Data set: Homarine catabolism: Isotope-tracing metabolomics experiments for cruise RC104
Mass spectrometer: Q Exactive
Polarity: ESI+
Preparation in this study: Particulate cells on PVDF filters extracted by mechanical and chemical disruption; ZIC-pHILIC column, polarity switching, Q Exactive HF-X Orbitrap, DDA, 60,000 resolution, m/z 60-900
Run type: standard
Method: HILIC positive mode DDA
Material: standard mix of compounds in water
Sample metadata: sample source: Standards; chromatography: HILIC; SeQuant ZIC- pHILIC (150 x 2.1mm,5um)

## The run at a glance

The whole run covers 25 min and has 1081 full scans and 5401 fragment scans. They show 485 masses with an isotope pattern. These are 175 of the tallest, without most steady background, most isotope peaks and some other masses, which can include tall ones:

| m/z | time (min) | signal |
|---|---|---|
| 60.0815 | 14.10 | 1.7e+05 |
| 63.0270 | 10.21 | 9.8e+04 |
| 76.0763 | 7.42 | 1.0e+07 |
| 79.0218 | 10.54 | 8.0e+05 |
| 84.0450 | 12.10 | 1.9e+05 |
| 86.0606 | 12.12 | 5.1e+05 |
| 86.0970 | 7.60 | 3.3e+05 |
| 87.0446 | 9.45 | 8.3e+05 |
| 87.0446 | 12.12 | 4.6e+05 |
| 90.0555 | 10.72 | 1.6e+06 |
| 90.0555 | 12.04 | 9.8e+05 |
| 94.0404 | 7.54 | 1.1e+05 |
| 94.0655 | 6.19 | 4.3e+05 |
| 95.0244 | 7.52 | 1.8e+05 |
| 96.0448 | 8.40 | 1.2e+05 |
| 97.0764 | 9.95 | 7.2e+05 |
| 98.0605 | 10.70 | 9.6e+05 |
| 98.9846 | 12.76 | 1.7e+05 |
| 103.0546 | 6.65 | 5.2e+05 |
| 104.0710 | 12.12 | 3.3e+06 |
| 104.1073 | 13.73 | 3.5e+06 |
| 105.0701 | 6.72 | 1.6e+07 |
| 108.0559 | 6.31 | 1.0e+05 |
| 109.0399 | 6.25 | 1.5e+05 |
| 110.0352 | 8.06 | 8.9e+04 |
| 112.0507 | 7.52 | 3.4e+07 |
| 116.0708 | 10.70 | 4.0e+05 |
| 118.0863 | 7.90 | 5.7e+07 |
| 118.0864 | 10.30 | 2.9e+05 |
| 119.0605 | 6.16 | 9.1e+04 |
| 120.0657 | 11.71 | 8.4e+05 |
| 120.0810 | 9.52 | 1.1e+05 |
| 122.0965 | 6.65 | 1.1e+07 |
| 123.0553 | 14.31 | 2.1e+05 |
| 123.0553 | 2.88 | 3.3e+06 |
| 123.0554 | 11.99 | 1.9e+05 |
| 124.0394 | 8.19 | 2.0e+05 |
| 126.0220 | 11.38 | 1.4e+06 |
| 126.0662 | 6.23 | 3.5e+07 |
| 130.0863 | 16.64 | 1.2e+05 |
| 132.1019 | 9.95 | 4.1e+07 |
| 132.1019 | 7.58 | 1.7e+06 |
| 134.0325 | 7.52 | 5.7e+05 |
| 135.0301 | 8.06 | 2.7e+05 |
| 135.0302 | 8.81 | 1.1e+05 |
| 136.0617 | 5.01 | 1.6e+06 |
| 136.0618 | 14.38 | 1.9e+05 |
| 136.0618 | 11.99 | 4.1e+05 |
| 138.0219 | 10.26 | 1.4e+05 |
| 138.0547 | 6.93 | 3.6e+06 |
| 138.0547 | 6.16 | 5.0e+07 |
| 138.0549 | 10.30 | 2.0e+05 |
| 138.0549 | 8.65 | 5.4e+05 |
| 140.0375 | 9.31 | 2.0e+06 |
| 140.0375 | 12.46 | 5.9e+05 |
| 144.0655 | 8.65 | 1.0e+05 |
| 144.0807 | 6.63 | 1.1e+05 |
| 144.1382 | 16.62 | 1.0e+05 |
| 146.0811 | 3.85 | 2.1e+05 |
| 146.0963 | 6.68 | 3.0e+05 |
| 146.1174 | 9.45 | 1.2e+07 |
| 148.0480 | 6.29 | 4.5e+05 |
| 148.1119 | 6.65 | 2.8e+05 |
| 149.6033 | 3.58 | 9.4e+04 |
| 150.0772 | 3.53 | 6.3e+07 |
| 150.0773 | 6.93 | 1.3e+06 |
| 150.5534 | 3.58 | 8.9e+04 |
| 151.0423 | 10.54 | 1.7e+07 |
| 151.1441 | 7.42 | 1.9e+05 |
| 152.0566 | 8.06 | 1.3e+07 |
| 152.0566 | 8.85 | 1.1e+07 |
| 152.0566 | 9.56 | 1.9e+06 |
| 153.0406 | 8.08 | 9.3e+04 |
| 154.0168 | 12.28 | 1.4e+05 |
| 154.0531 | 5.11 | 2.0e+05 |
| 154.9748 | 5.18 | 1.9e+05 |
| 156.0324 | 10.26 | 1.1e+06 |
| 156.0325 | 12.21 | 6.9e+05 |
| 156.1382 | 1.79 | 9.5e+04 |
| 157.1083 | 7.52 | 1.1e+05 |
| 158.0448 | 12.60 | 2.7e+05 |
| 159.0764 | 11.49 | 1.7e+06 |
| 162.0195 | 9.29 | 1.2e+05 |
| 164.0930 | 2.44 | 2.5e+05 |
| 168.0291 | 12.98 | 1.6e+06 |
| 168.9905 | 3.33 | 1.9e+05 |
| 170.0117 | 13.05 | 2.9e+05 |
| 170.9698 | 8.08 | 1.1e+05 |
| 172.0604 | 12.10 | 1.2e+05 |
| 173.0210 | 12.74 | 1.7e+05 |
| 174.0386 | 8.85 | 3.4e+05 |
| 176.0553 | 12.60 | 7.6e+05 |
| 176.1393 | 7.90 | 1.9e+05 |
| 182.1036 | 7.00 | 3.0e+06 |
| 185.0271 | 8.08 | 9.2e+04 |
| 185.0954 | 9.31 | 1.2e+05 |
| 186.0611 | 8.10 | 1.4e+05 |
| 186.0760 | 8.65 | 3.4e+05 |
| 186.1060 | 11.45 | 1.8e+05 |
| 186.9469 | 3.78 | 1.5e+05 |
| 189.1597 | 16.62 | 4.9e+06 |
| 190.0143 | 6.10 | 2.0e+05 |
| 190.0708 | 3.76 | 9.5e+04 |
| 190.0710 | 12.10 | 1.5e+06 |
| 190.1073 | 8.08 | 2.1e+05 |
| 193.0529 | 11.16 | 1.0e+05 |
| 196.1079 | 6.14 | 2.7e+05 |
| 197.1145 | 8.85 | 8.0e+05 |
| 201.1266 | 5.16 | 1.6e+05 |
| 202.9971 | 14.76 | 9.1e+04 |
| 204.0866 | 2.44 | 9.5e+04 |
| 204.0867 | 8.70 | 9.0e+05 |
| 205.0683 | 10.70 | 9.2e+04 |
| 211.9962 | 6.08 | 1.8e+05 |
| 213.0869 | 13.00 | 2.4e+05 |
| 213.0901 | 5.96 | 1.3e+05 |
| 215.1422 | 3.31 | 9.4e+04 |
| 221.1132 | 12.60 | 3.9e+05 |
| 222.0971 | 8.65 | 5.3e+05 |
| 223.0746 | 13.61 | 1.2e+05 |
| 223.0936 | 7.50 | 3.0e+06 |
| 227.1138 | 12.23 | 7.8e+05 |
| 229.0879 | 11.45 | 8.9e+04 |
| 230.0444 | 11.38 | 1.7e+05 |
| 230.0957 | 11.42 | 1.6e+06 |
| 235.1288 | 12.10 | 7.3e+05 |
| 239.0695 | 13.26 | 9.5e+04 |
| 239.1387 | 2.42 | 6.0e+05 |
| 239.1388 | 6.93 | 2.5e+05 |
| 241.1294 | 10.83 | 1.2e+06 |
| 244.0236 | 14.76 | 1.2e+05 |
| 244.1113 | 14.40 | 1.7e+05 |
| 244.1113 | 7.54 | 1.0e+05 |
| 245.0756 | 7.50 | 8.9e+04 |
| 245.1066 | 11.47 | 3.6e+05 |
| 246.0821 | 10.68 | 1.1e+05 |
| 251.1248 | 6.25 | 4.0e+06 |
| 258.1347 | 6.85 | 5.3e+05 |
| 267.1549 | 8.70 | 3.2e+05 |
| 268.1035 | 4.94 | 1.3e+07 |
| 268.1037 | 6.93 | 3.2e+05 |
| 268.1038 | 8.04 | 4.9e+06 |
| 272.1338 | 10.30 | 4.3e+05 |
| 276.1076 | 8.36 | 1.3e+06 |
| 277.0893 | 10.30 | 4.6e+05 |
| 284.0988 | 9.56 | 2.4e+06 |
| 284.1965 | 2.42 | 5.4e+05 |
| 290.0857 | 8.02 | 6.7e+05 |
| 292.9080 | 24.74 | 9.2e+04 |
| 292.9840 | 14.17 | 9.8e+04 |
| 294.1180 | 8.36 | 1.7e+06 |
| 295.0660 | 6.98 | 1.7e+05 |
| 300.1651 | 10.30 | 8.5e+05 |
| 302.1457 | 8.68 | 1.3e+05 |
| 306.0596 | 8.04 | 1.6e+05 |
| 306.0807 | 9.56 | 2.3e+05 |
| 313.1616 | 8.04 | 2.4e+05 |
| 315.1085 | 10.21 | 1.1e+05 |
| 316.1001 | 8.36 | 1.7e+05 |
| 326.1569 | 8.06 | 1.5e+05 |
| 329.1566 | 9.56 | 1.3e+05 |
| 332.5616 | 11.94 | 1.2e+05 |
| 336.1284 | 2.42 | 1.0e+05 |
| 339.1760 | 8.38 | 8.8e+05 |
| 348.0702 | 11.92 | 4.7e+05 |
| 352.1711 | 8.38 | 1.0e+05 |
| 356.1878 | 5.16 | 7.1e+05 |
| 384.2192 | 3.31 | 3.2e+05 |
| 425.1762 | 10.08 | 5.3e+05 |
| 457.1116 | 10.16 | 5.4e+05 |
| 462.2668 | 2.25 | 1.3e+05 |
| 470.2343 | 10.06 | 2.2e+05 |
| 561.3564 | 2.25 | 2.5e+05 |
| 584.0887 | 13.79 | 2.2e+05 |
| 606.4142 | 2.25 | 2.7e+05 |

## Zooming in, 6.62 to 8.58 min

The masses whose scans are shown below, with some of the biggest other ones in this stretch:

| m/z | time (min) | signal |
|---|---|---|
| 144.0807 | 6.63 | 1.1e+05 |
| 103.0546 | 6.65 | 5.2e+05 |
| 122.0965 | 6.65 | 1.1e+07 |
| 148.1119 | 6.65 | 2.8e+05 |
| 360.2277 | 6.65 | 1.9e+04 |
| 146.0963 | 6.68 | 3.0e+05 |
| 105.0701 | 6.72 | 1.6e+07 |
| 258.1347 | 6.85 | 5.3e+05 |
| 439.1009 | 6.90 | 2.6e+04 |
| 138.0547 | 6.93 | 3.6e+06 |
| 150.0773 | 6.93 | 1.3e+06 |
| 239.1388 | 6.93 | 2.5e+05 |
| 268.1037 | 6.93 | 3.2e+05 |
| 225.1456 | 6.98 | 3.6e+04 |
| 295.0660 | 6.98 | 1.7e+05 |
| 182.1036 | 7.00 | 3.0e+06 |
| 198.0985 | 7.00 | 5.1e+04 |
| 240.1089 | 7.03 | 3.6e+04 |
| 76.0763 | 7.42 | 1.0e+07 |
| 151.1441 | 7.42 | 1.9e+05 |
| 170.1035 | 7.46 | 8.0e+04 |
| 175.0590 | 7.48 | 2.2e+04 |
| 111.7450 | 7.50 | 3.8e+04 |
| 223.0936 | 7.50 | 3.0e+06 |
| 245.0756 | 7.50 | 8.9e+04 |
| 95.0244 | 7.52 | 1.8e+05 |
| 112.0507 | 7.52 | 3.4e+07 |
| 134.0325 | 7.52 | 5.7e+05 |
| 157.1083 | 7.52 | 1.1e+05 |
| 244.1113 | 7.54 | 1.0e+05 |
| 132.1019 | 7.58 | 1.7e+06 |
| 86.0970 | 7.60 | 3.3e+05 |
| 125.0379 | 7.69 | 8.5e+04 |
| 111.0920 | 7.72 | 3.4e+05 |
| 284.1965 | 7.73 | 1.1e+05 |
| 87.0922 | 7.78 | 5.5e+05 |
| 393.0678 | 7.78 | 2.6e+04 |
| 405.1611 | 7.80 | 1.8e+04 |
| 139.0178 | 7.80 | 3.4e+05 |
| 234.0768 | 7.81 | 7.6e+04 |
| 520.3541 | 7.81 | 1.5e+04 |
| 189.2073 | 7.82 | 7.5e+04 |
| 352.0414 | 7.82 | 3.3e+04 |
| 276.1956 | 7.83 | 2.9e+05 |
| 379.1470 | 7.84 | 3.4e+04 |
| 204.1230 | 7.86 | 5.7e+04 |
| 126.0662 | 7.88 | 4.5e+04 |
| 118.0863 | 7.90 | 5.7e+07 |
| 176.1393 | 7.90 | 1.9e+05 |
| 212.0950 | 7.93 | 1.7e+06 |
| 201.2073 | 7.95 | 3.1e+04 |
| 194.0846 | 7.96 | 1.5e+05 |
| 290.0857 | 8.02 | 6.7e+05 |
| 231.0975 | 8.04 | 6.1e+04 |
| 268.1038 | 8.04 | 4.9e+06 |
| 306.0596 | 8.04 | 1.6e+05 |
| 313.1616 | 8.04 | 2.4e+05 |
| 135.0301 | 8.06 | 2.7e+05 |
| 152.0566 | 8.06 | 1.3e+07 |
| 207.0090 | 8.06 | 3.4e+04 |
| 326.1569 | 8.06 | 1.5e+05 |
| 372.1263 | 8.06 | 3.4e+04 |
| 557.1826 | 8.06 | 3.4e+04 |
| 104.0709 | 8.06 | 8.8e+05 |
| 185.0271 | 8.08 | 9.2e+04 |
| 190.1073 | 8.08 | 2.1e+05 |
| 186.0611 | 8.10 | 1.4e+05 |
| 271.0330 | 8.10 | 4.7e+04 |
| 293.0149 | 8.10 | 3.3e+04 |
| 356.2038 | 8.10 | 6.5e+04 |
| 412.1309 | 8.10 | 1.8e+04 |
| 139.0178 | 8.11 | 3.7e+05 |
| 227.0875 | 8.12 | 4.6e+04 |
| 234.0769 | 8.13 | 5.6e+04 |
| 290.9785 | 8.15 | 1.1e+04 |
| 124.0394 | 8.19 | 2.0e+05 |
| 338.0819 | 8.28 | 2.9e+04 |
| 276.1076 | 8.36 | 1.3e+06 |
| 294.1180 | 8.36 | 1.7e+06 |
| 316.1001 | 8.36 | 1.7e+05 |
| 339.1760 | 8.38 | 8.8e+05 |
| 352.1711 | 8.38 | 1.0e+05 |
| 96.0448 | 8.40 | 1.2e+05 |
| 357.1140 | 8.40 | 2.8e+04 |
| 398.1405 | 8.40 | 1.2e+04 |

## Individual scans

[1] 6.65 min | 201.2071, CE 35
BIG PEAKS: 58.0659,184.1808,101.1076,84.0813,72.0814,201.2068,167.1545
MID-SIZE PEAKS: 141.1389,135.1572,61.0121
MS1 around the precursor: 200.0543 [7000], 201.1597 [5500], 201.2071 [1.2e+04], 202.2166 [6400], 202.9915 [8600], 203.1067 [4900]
Likely formula C10H24N4 ([M+H]+, ion C10H25N4+). Class: Organonitrogen compounds.
Annotated peaks:
  201.2068 C10H25N4+ (precursor)
  184.1808 C10H22N3+ (loss of NH3)
  141.1389 C8H17N2+ (loss of C2H8N2)
  101.1076 C5H13N2+ (loss of C5H12N2)
  84.0813 C5H10N+ (loss of C5H15N3)
  72.0814 C4H10N+ (loss of C6H15N3)
  58.0659 C3H8N+ (loss of C7H17N3)
Candidates for C10H24N4 [M+H]+, with the chance of each:
  0.30 Cyclam, C1CNCCNCCCNCCNC1
  0.12 3-[4-(3-aminopropyl)piperazin-1-yl]propan-1-amine, NCCCN1CCN(CCCN)CC1
  0.58 other

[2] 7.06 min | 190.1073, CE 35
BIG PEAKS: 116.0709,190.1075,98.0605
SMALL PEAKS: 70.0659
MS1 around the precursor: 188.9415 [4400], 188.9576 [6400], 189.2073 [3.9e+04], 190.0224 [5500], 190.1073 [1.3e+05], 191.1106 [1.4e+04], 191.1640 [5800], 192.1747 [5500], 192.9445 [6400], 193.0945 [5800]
The ion is C8H16NO4+. Class: Carboxylic acids and derivatives.
Annotated peaks:
  190.1075 C8H16NO4+ (precursor)
  116.0709 C5H10NO2+ (loss of C3H6O2)
  98.0605 C5H8NO+ (loss of C3H8O3)
  70.0659 C4H8N+ (loss of C4H8O4)

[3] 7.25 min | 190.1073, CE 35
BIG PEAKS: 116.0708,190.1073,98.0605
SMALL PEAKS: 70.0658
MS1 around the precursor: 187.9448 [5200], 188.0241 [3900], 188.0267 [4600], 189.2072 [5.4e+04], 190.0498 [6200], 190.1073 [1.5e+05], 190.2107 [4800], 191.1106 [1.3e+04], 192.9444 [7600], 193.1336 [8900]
The ion is C8H16NO4+. Class: Carboxylic acids and derivatives.
Annotated peaks:
  190.1073 C8H16NO4+ (precursor)
  116.0708 C5H10NO2+ (loss of C3H6O2)
  98.0605 C5H8NO+ (loss of C3H8O3)

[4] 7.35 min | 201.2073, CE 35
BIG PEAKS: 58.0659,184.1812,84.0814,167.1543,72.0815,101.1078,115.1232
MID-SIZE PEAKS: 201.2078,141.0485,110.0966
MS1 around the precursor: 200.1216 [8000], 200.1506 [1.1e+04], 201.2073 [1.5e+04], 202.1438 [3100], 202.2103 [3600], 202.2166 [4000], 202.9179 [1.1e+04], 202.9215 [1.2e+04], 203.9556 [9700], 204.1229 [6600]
Likely formula C10H24N4 ([M+H]+, ion C10H25N4+).
Annotated peaks:
  201.2078 C10H25N4+ (precursor)
  184.1812 C10H22N3+ (loss of NH3)
  115.1232 C6H15N2+ (loss of C4H10N2)
  110.0966 C7H12N+
  101.1078 C5H13N2+ (loss of C5H12N2)
  84.0814 C5H10N+ (loss of C5H15N3)
  72.0815 C4H10N+ (loss of C6H15N3)
  58.0659 C3H8N+ (loss of C7H17N3)
Candidates for C10H24N4 [M+H]+, with the chance of each:
  0.30 Cyclam, C1CNCCNCCCNCCNC1
  0.12 3-[4-(3-aminopropyl)piperazin-1-yl]propan-1-amine, NCCCN1CCN(CCCN)CC1
  0.58 other

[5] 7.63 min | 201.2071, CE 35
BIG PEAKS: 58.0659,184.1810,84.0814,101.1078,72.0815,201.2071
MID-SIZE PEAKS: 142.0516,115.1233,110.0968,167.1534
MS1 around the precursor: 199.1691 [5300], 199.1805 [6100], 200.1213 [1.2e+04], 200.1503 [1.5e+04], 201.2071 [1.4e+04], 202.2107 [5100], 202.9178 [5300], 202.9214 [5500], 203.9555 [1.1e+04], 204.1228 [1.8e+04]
Mass differences fit NH3 to 184.1810. Low-mass fragments fit 115.1233 C6H15N2+, 101.1078 C5H13N2+, 84.0814 C5H10N+. Commonly read as 84.0814 (lysine or pipecolate immonium), though other structures fit. No confident formula. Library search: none.

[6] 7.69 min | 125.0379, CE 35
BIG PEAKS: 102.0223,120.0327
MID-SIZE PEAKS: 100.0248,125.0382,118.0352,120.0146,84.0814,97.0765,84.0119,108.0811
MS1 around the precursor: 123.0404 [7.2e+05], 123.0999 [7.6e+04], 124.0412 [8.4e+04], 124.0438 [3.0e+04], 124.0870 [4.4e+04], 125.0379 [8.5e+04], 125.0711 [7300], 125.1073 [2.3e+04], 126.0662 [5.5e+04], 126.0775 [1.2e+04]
No confident formula. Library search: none.

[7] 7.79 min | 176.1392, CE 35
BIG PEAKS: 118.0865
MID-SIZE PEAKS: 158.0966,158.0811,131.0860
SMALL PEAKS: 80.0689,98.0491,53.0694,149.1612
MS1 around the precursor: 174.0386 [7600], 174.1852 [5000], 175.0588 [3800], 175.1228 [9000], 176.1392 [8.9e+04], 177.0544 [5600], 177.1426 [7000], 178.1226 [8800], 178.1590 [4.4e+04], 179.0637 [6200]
Low-mass fragments fit 118.0865 C5H12NO2+. Ranked ion formulas (unconfirmed): C7H18N3O2+, score 0.24. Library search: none.

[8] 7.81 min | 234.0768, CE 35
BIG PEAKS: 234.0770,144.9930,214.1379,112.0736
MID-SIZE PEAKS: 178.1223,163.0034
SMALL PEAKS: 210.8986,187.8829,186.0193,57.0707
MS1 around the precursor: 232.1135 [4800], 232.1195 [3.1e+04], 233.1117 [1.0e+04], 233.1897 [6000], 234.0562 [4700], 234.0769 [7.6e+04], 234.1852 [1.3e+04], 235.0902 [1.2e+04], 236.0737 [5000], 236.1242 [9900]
Tentatively C[N+](C)(CCO)CCCS(=O)(=O)[O-] (C7H17NO4S, [M+Na]+). Class: Organic sulfonic acids and derivatives.
Annotated peaks:
  234.0770 C7H17NNaO4S+ (precursor)
  163.0034 C3H8NaO4S+ (loss of C4H9N)
  144.9930 C3H6NaO3S+ (loss of C4H11NO)
  112.0736 C4H11NNaO+ (loss of C3H6O3S)
  57.0707 C4H9+ (loss of C3H8NNaO4S)
Candidates for C7H17NO4S [M+Na]+, with the chance of each:
  0.53 C[N+](C)(CCO)CCCS(=O)(=O)[O-]
  0.47 other

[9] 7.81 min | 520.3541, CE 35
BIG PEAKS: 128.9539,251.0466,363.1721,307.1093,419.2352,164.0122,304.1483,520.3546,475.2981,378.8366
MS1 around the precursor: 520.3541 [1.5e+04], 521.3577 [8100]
Tentative composition C30H51NO4P+. A better scan would help confirm this.

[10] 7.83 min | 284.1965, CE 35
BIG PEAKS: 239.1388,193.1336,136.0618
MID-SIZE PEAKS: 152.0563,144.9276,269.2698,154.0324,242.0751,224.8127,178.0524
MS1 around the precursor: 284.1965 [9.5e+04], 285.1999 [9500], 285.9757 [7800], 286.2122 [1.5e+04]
Tentative composition C14H26N3O3+. A better scan would help confirm this.
Annotated peaks:
  239.1388 C12H19N2O3+ (loss of C2H7N)
  193.1336 C11H17N2O+ (loss of C3H9NO2)

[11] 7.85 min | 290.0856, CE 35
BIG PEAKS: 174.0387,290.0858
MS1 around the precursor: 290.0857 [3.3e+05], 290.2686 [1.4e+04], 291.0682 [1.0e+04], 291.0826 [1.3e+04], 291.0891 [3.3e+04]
Likely 2'-Deoxyguanosine, N=c1nc(O)c2ncn(C3CC(O)C(CO)O3)c2[nH]1 (C10H13N5O4, [M+Na]+). This ion alone may not settle the call.
Annotated peaks:
  290.0858 C10H13N5NaO4+ (precursor)
  174.0387 C5H5N5NaO+ (loss of C5H8O3)

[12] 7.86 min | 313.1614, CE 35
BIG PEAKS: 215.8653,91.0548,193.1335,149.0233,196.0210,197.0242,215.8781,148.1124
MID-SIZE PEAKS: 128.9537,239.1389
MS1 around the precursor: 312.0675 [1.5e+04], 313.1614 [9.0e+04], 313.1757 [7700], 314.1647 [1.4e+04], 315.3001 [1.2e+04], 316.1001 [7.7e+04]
Low-mass fragments fit 91.0548 C7H7+. Commonly read as 91.0548 (benzyl or tropylium), though other structures fit. No confident formula. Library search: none.

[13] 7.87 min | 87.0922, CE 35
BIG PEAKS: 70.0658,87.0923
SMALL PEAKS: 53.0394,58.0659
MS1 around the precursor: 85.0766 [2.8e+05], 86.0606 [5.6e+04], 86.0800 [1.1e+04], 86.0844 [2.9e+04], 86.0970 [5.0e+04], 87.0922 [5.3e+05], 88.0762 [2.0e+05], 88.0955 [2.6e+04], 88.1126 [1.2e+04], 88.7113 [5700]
Likely formula C4H10N2 ([M+H]+, ion C4H11N2+).
Annotated peaks:
  87.0923 C4H11N2+ (precursor)
  70.0658 C4H8N+ (loss of NH3)

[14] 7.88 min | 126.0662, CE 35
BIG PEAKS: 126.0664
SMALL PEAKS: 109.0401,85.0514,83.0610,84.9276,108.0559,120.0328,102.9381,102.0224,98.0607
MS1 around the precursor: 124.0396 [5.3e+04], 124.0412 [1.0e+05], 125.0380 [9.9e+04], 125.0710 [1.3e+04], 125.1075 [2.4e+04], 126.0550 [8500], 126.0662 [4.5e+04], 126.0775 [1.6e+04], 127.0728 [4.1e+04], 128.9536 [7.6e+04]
Tentative composition C5H8N3O+. The call may need more than this one scan.

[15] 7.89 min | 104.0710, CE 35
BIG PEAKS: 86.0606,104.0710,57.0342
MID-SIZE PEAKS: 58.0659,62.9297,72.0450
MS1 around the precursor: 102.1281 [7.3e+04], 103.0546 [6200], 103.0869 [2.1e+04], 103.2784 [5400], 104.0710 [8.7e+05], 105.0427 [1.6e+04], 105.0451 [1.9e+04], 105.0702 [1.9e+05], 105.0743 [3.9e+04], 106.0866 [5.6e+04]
Likely 3-aminoisobutanoic acid, CC(CN)C(=O)O (C4H9NO2, [M+H]+).
Annotated peaks:
  104.0710 C4H10NO2+ (precursor)
  86.0606 C4H8NO+ (loss of H2O)
  72.0450 C3H6NO+ (loss of CH4O)
  58.0659 C3H8N+ (loss of CH2O2)
  57.0342 C3H5O+ (loss of CH5NO)
Candidates for C4H9NO2 [M+H]+, with the chance of each:
  0.80 3-aminoisobutanoic acid, CC(CN)C(=O)O
  0.20 other

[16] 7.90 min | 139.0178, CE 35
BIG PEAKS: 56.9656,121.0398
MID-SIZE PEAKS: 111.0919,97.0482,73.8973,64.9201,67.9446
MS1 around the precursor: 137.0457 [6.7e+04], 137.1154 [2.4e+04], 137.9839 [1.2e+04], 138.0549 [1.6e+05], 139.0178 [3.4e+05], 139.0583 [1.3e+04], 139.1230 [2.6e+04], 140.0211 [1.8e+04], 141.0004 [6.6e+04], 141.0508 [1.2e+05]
Reads as calcium adduct ion (CaC4H7N2O+). A better scan would help confirm this.

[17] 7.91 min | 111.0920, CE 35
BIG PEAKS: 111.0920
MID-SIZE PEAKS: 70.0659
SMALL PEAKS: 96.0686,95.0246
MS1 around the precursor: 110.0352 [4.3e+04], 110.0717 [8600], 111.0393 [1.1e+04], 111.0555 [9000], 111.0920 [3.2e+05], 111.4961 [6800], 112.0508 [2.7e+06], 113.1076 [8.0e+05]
Tentative composition C6H11N2+.
Annotated peaks:
  111.0920 C6H11N2+ (precursor)
  70.0659 C4H8N+ (loss of C2H3N)

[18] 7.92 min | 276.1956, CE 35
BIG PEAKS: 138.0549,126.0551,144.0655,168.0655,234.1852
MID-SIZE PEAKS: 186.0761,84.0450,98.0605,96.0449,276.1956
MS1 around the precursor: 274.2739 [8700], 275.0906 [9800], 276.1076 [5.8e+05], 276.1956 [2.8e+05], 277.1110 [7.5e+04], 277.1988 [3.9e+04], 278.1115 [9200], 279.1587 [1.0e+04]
Tentative composition C17H26NO2+. The spectrum may be mixed.
Annotated peaks:
  276.1956 C17H26NO2+ (precursor)
  234.1852 C15H24NO+ (loss of C2H2O)
  138.0549 C7H8NO2+ (loss of C10H18)
  126.0551 C6H8NO2+ (loss of C11H18)
  98.0605 C5H8NO+ (loss of C12H18O)
  96.0449 C5H6NO+ (loss of C12H20O)
  84.0450 C4H6NO+ (loss of C13H20O)

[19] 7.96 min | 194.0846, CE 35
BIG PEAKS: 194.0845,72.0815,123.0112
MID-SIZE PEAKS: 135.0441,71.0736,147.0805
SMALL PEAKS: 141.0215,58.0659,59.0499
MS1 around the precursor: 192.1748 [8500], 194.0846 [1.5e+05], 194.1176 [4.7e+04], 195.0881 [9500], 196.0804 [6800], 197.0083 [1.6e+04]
Tentative composition C7H16NO3S+.
Annotated peaks:
  194.0845 C7H16NO3S+ (precursor)
  123.0112 C3H7O3S+ (loss of C4H9N)
  72.0815 C4H10N+ (loss of C3H6O3S)
  58.0659 C3H8N+ (loss of C4H8O3S)

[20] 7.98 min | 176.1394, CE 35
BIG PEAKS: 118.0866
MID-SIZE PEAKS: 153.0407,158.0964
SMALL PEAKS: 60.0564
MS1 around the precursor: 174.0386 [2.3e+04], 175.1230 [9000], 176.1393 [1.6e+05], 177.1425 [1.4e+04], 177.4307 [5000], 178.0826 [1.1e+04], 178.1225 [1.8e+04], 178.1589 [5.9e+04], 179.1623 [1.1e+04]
The ion is C7H18N3O2+.
Annotated peaks:
  118.0866 C5H12NO2+ (loss of C2H6N2)

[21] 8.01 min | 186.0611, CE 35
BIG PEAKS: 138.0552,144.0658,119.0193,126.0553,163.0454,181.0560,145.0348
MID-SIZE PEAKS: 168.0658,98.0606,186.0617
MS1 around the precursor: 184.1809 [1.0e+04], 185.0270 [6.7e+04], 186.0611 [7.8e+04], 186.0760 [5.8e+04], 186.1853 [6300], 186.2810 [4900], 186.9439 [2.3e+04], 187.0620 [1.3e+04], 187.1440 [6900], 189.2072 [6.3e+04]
No confident formula. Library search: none.

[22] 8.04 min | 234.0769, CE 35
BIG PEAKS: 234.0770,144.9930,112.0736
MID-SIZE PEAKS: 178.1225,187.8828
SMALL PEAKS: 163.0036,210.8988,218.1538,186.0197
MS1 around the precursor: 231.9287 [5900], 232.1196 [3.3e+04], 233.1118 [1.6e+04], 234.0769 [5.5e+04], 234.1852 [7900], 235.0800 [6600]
Tentatively C[N+](C)(CCO)CCCS(=O)(=O)[O-] (C7H17NO4S, [M+Na]+). Class: Organic sulfonic acids and derivatives.
Annotated peaks:
  234.0770 C7H17NNaO4S+ (precursor)
  163.0036 C3H8NaO4S+ (loss of C4H9N)
  144.9930 C3H6NaO3S+ (loss of C4H11NO)
  112.0736 C4H11NNaO+ (loss of C3H6O3S)
Candidates for C7H17NO4S [M+Na]+, with the chance of each:
  0.54 C[N+](C)(CCO)CCCS(=O)(=O)[O-]
  0.46 other

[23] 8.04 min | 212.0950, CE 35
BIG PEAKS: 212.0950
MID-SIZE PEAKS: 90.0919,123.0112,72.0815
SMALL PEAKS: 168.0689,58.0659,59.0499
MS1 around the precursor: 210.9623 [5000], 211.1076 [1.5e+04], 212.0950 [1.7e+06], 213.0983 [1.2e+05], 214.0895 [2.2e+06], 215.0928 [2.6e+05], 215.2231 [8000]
The ion is C7H18NO4S+. Class: Organic sulfonic acids and derivatives.
Annotated peaks:
  212.0950 C7H18NO4S+ (precursor)
  168.0689 C5H14NO3S+ (loss of C2H4O)
  123.0112 C3H7O3S+ (loss of C4H11NO)
  90.0919 C4H12NO+ (loss of C3H6O3S)
  72.0815 C4H10N+ (loss of C3H8O4S)
  59.0499 C3H7O+ (loss of C4H11NO3S)
  58.0659 C3H8N+ (loss of C4H10O4S)

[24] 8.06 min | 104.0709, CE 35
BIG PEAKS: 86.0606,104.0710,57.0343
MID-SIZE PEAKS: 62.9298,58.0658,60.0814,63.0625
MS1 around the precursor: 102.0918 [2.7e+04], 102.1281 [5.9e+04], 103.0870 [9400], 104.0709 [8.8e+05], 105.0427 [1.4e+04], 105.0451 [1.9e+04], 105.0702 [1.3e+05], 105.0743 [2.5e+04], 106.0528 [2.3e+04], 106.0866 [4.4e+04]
Likely 3-aminoisobutanoic acid, CC(CN)C(=O)O (C4H9NO2, [M+H]+).
Annotated peaks:
  104.0710 C4H10NO2+ (precursor)
  86.0606 C4H8NO+ (loss of H2O)
  60.0814 C3H10N+ (loss of CO2)
  58.0658 C3H8N+ (loss of CH2O2)
  57.0343 C3H5O+ (loss of CH5NO)
Candidates for C4H9NO2 [M+H]+, with the chance of each:
  0.79 3-aminoisobutanoic acid, CC(CN)C(=O)O
  0.21 other

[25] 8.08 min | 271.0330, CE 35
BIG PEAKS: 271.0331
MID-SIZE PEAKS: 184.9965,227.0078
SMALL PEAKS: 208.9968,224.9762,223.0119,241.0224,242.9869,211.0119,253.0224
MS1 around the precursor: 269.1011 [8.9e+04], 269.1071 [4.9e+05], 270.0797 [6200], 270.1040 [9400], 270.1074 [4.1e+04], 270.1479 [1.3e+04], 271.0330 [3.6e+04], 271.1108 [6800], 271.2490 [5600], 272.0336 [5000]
Mass differences fit H2O to 253.0224, CH2O to 241.0224, C2H4O2 to 211.0119. No confident formula. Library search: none.

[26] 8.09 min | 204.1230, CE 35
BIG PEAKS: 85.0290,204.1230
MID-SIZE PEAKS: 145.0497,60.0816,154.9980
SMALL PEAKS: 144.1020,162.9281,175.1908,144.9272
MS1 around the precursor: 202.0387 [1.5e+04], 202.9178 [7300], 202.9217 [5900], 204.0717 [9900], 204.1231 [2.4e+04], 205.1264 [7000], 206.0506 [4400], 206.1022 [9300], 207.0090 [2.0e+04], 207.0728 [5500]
Mass differences fit C3H9N to 145.0497. Low-mass fragments fit 145.0497 C6H9O4+, 85.0290 C4H5O2+. Commonly read as 85.0290 (the acylcarnitine marker), though other structures fit. No confident formula. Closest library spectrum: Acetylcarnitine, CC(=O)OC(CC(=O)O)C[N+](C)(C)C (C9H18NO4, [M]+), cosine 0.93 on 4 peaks; too weak to name it.

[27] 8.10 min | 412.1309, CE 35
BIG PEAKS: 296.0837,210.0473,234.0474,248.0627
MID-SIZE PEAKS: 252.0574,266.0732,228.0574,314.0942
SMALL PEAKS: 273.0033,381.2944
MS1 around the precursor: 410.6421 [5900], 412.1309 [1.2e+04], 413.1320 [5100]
Mass differences fit C6H10O4 to 266.0732. Ranked ion formulas (unconfirmed): C22H23NO5P+, score 0.42. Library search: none.

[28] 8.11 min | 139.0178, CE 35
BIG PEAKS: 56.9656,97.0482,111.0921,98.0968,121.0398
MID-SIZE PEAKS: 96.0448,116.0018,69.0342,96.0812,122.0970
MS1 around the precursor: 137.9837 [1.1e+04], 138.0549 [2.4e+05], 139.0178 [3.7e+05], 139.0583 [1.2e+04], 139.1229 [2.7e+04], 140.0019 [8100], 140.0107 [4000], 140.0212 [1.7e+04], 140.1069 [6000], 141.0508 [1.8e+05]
Reads as calcium adduct ion (CaC4H7N2O+). A better scan would help confirm this.

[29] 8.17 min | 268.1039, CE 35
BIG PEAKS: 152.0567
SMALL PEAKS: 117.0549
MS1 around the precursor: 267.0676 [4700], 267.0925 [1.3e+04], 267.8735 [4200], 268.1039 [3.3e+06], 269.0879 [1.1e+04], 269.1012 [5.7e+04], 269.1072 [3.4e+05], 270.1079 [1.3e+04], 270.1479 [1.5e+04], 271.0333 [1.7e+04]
This mass peaks at the same time as that of scan 11, and the two masses fit one molecule, C10H13N5O4, as [M+Na]+ there and [M+H]+ here. Likely 2'-Deoxyguanosine, N=c1nc(O)c2ncn(C3CC(O)C(CO)O3)c2[nH]1 (C10H13N5O4, [M+H]+). Class: Purine nucleosides.
Annotated peaks:
  152.0567 C5H6N5O+ from *n1cnc2c(O)nc(=N)[nH]c21
Candidates for C10H13N5O4 [M+H]+, with the chance of each:
  0.81 2'-Deoxyguanosine, N=c1nc(O)c2ncn(C3CC(O)C(CO)O3)c2[nH]1
  0.05 Nc1nc(=O)[nH]c2c1ncn2C1CC(O)C(CO)O1
  0.14 other

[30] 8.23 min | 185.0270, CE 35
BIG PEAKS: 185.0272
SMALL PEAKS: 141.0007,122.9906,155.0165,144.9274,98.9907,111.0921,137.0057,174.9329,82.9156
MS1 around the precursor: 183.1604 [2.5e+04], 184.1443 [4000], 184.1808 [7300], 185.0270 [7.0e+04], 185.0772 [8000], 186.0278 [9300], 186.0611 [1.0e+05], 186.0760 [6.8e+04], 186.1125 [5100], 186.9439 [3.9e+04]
Mass differences fit CH2O to 155.0165. Ranked ion formulas (unconfirmed): C8H9O3S+, score 0.54. Top candidate: [M+H]+ of C8H8O3S. Assuming C8H9O3S+: fragment formulas: 155.0165 C7H7O2S+, 141.0007 C6H5O2S+, 137.0057 C7H5OS+, 98.9907 C4H3OS+. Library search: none.

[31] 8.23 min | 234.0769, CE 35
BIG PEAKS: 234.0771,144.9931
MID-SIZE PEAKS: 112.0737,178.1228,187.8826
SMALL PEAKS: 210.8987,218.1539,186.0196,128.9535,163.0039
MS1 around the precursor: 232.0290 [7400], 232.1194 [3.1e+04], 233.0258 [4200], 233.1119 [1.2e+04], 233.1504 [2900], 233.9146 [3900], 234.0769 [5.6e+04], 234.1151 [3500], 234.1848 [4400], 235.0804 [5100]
Tentatively C[N+](C)(CCO)CCCS(=O)(=O)[O-] (C7H17NO4S, [M+Na]+). Class: Organic sulfonic acids and derivatives.
Annotated peaks:
  234.0771 C7H17NNaO4S+ (precursor)
  144.9931 C3H6NaO3S+ (loss of C4H11NO)
  112.0737 C4H11NNaO+ (loss of C3H6O3S)
Candidates for C7H17NO4S [M+Na]+, with the chance of each:
  0.54 C[N+](C)(CCO)CCCS(=O)(=O)[O-]
  0.46 other

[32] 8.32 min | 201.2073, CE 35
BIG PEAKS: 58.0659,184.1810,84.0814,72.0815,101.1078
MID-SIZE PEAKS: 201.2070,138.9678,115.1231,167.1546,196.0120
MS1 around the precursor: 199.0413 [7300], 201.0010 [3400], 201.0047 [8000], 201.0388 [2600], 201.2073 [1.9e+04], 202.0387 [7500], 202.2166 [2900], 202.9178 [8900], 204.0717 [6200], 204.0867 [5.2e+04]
Likely formula C10H24N4 ([M+H]+, ion C10H25N4+). Class: Organonitrogen compounds.
Annotated peaks:
  201.2070 C10H25N4+ (precursor)
  184.1810 C10H22N3+ (loss of NH3)
  115.1231 C6H15N2+ (loss of C4H10N2)
  101.1078 C5H13N2+ (loss of C5H12N2)
  84.0814 C5H10N+ (loss of C5H15N3)
  72.0815 C4H10N+ (loss of C6H15N3)
  58.0659 C3H8N+ (loss of C7H17N3)
Candidates for C10H24N4 [M+H]+, with the chance of each:
  0.30 Cyclam, C1CNCCNCCCNCCNC1
  0.12 3-[4-(3-aminopropyl)piperazin-1-yl]propan-1-amine, NCCCN1CCN(CCCN)CC1
  0.58 other

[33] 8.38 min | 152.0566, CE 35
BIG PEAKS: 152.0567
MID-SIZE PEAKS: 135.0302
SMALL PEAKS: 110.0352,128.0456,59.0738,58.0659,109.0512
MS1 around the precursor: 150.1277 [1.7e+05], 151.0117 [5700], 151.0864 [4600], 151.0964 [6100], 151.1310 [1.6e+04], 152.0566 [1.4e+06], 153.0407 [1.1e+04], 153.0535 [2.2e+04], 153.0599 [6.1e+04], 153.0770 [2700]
The ion is C5H6N5O+. Class: Imidazopyrimidines.
Annotated peaks:
  152.0567 C5H6N5O+ (precursor)
  135.0302 C5H3N4O+ (loss of NH3)
  110.0352 C4H4N3O+ (loss of CH2N2)
  109.0512 C4H5N4+ (loss of HNCO)

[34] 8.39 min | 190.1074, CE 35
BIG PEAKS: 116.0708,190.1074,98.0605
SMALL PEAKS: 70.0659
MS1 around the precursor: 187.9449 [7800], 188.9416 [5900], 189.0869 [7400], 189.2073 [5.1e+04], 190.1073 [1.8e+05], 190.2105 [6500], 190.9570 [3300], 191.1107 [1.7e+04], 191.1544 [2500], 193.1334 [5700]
The ion is C8H16NO4+. Class: Carboxylic acids and derivatives.
Annotated peaks:
  190.1074 C8H16NO4+ (precursor)
  116.0708 C5H10NO2+ (loss of C3H6O2)
  98.0605 C5H8NO+ (loss of C3H8O3)

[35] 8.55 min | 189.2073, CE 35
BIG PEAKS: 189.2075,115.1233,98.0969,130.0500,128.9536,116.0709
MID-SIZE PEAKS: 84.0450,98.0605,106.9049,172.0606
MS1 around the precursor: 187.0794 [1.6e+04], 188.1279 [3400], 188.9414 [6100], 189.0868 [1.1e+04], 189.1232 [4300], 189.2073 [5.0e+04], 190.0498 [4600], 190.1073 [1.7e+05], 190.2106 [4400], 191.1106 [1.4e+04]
Tentatively NCCCNCCCNCCCN or a related isomer (C9H24N4, [M+H]+). Class: Organonitrogen compounds.
Annotated peaks:
  189.2075 C9H25N4+ (precursor)
  115.1233 C6H15N2+ (loss of C3H10N2)
  98.0969 C6H12N+
Candidates for C9H24N4 [M+H]+, with the chance of each:
  0.44 NCCCNCCCNCCCN
  0.56 other

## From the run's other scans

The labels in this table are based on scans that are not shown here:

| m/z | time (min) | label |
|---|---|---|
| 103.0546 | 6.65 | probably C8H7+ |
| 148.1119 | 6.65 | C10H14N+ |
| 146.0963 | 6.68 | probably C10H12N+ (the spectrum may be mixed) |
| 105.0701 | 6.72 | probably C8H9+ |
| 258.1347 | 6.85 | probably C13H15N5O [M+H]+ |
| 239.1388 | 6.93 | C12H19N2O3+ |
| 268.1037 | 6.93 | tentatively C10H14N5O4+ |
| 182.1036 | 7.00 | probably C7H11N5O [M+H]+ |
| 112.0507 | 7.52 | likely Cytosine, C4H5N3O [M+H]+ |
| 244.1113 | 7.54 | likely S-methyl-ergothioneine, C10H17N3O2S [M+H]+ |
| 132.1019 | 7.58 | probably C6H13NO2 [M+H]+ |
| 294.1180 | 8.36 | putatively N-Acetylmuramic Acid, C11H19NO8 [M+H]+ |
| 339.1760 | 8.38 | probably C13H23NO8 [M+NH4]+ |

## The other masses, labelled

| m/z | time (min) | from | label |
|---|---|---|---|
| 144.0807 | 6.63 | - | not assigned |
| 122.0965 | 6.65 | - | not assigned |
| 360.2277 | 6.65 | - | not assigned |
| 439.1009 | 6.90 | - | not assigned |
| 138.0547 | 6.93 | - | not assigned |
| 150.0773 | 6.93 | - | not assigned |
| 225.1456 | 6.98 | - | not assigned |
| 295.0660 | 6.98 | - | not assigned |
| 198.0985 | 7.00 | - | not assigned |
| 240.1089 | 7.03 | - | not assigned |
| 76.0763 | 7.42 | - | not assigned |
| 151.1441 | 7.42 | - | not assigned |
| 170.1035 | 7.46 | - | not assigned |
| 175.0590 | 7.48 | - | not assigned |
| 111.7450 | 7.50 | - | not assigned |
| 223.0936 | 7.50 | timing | probably [2M+H]+ of the molecule that gives 112.0507 (likely Cytosine) |
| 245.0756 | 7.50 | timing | probably [2M+Na]+ of the molecule that gives 112.0507 (likely Cytosine) |
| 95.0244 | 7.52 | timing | probably [M+H-NH3]+ of the molecule that gives 112.0507 (likely Cytosine) |
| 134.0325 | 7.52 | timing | probably [M+Na]+ of the molecule that gives 112.0507 (likely Cytosine) |
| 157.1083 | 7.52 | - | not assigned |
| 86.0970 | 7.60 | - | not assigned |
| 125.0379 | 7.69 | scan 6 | not assigned |
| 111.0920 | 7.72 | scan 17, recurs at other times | tentatively C6H11N2+ (perhaps background, or a peak's tail) |
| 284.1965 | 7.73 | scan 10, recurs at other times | tentatively C14H26N3O3+ (perhaps background, or a peak's tail) |
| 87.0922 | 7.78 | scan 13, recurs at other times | probably C4H10N2 [M+H]+ (perhaps background, or a peak's tail) |
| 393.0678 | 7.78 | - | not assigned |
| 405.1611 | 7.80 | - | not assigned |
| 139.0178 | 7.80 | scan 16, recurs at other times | probably a calcium adduct ion (perhaps background, or a peak's tail) |
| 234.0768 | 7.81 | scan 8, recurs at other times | tentatively C[N+](C)(CCO)CCCS(=O)(=O)[O-], C7H17NO4S [M+Na]+, usually a lab contaminant (perhaps background, or a peak's tail) |
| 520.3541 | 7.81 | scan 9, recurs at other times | tentatively C30H51NO4P+ (perhaps background, or a peak's tail) |
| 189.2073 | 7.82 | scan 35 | tentatively NCCCNCCCNCCCN or an isomer, C9H24N4 [M+H]+, usually a lab contaminant |
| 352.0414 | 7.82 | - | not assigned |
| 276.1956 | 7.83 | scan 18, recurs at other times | tentatively C17H26NO2+ (the spectrum may be mixed) (perhaps background, or a peak's tail) |
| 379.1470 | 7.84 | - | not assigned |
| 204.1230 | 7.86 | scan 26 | not assigned |
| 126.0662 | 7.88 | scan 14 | tentatively C5H8N3O+ |
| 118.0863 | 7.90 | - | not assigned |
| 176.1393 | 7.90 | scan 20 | C7H18N3O2+ |
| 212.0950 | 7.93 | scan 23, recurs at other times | C7H18NO4S+ (perhaps background, or a peak's tail) |
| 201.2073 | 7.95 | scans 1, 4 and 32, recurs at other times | probably C10H24N4 [M+H]+ (perhaps background, or a peak's tail) |
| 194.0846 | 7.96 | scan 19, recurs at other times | tentatively C7H16NO3S+ (perhaps background, or a peak's tail) |
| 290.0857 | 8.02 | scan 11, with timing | probably [M+Na]+ of the molecule that gives 268.1038 (likely 2'-Deoxyguanosine) |
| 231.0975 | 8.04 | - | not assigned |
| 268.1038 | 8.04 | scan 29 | likely 2'-Deoxyguanosine, C10H13N5O4 [M+H]+ |
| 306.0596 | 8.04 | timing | probably [M+K]+ of the molecule that gives 268.1038 (likely 2'-Deoxyguanosine) |
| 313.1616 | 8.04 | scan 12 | not assigned |
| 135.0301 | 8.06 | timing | probably an in-source fragment of the molecule that gives 152.0566 (C5H6N5O+) |
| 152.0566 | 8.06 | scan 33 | C5H6N5O+ |
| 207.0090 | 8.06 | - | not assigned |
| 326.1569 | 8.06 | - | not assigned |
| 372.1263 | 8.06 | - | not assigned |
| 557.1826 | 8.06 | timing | probably [2M+Na]+ of the molecule that gives 268.1038 (likely 2'-Deoxyguanosine) |
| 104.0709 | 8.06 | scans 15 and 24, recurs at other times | likely 3-aminoisobutanoic acid, C4H9NO2 [M+H]+ (perhaps background, or a peak's tail) |
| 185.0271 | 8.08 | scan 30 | not assigned |
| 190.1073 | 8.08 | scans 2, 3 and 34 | C8H16NO4+ |
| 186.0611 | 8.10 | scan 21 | not assigned |
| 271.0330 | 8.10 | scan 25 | not assigned |
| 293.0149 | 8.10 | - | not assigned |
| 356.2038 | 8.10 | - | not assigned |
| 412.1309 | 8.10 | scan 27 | not assigned |
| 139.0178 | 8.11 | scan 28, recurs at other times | probably a calcium adduct ion (perhaps background, or a peak's tail) |
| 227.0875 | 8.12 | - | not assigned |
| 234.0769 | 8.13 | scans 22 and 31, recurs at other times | tentatively C[N+](C)(CCO)CCCS(=O)(=O)[O-], C7H17NO4S [M+Na]+, usually a lab contaminant (perhaps background, or a peak's tail) |
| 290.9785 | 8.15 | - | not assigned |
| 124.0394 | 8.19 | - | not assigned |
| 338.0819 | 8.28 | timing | probably [M+2Na-H]+ of the molecule that gives 294.1180 (putatively N-Acetylmuramic Acid) |
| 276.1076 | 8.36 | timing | probably [M+H-H2O]+ of the molecule that gives 294.1180 (putatively N-Acetylmuramic Acid) |
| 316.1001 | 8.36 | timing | probably [M+Na]+ of the molecule that gives 294.1180 (putatively N-Acetylmuramic Acid) |
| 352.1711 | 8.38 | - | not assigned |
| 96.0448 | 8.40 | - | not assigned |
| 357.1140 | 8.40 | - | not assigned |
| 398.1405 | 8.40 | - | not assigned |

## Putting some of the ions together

- At 7.52 min, 5 masses probably come from one molecule, likely Cytosine (C4H5N3O): 112.0507 [M+H]+, 134.0325 [M+Na]+, 223.0936 [2M+H]+, 245.0756 [2M+Na]+ and 95.0244 [M+H-NH3]+.
- At 8.04 min, 4 masses probably come from one molecule, likely 2'-Deoxyguanosine (C10H13N5O4): 268.1038 [M+H]+, 290.0857 [M+Na]+, 306.0596 [M+K]+ and 557.1826 [2M+Na]+.
- At 8.36 min, 4 masses probably come from one molecule, putatively N-Acetylmuramic Acid (C11H19NO8): 294.1180 [M+H]+, 316.1001 [M+Na]+, 276.1076 [M+H-H2O]+ and 338.0819 [M+2Na-H]+.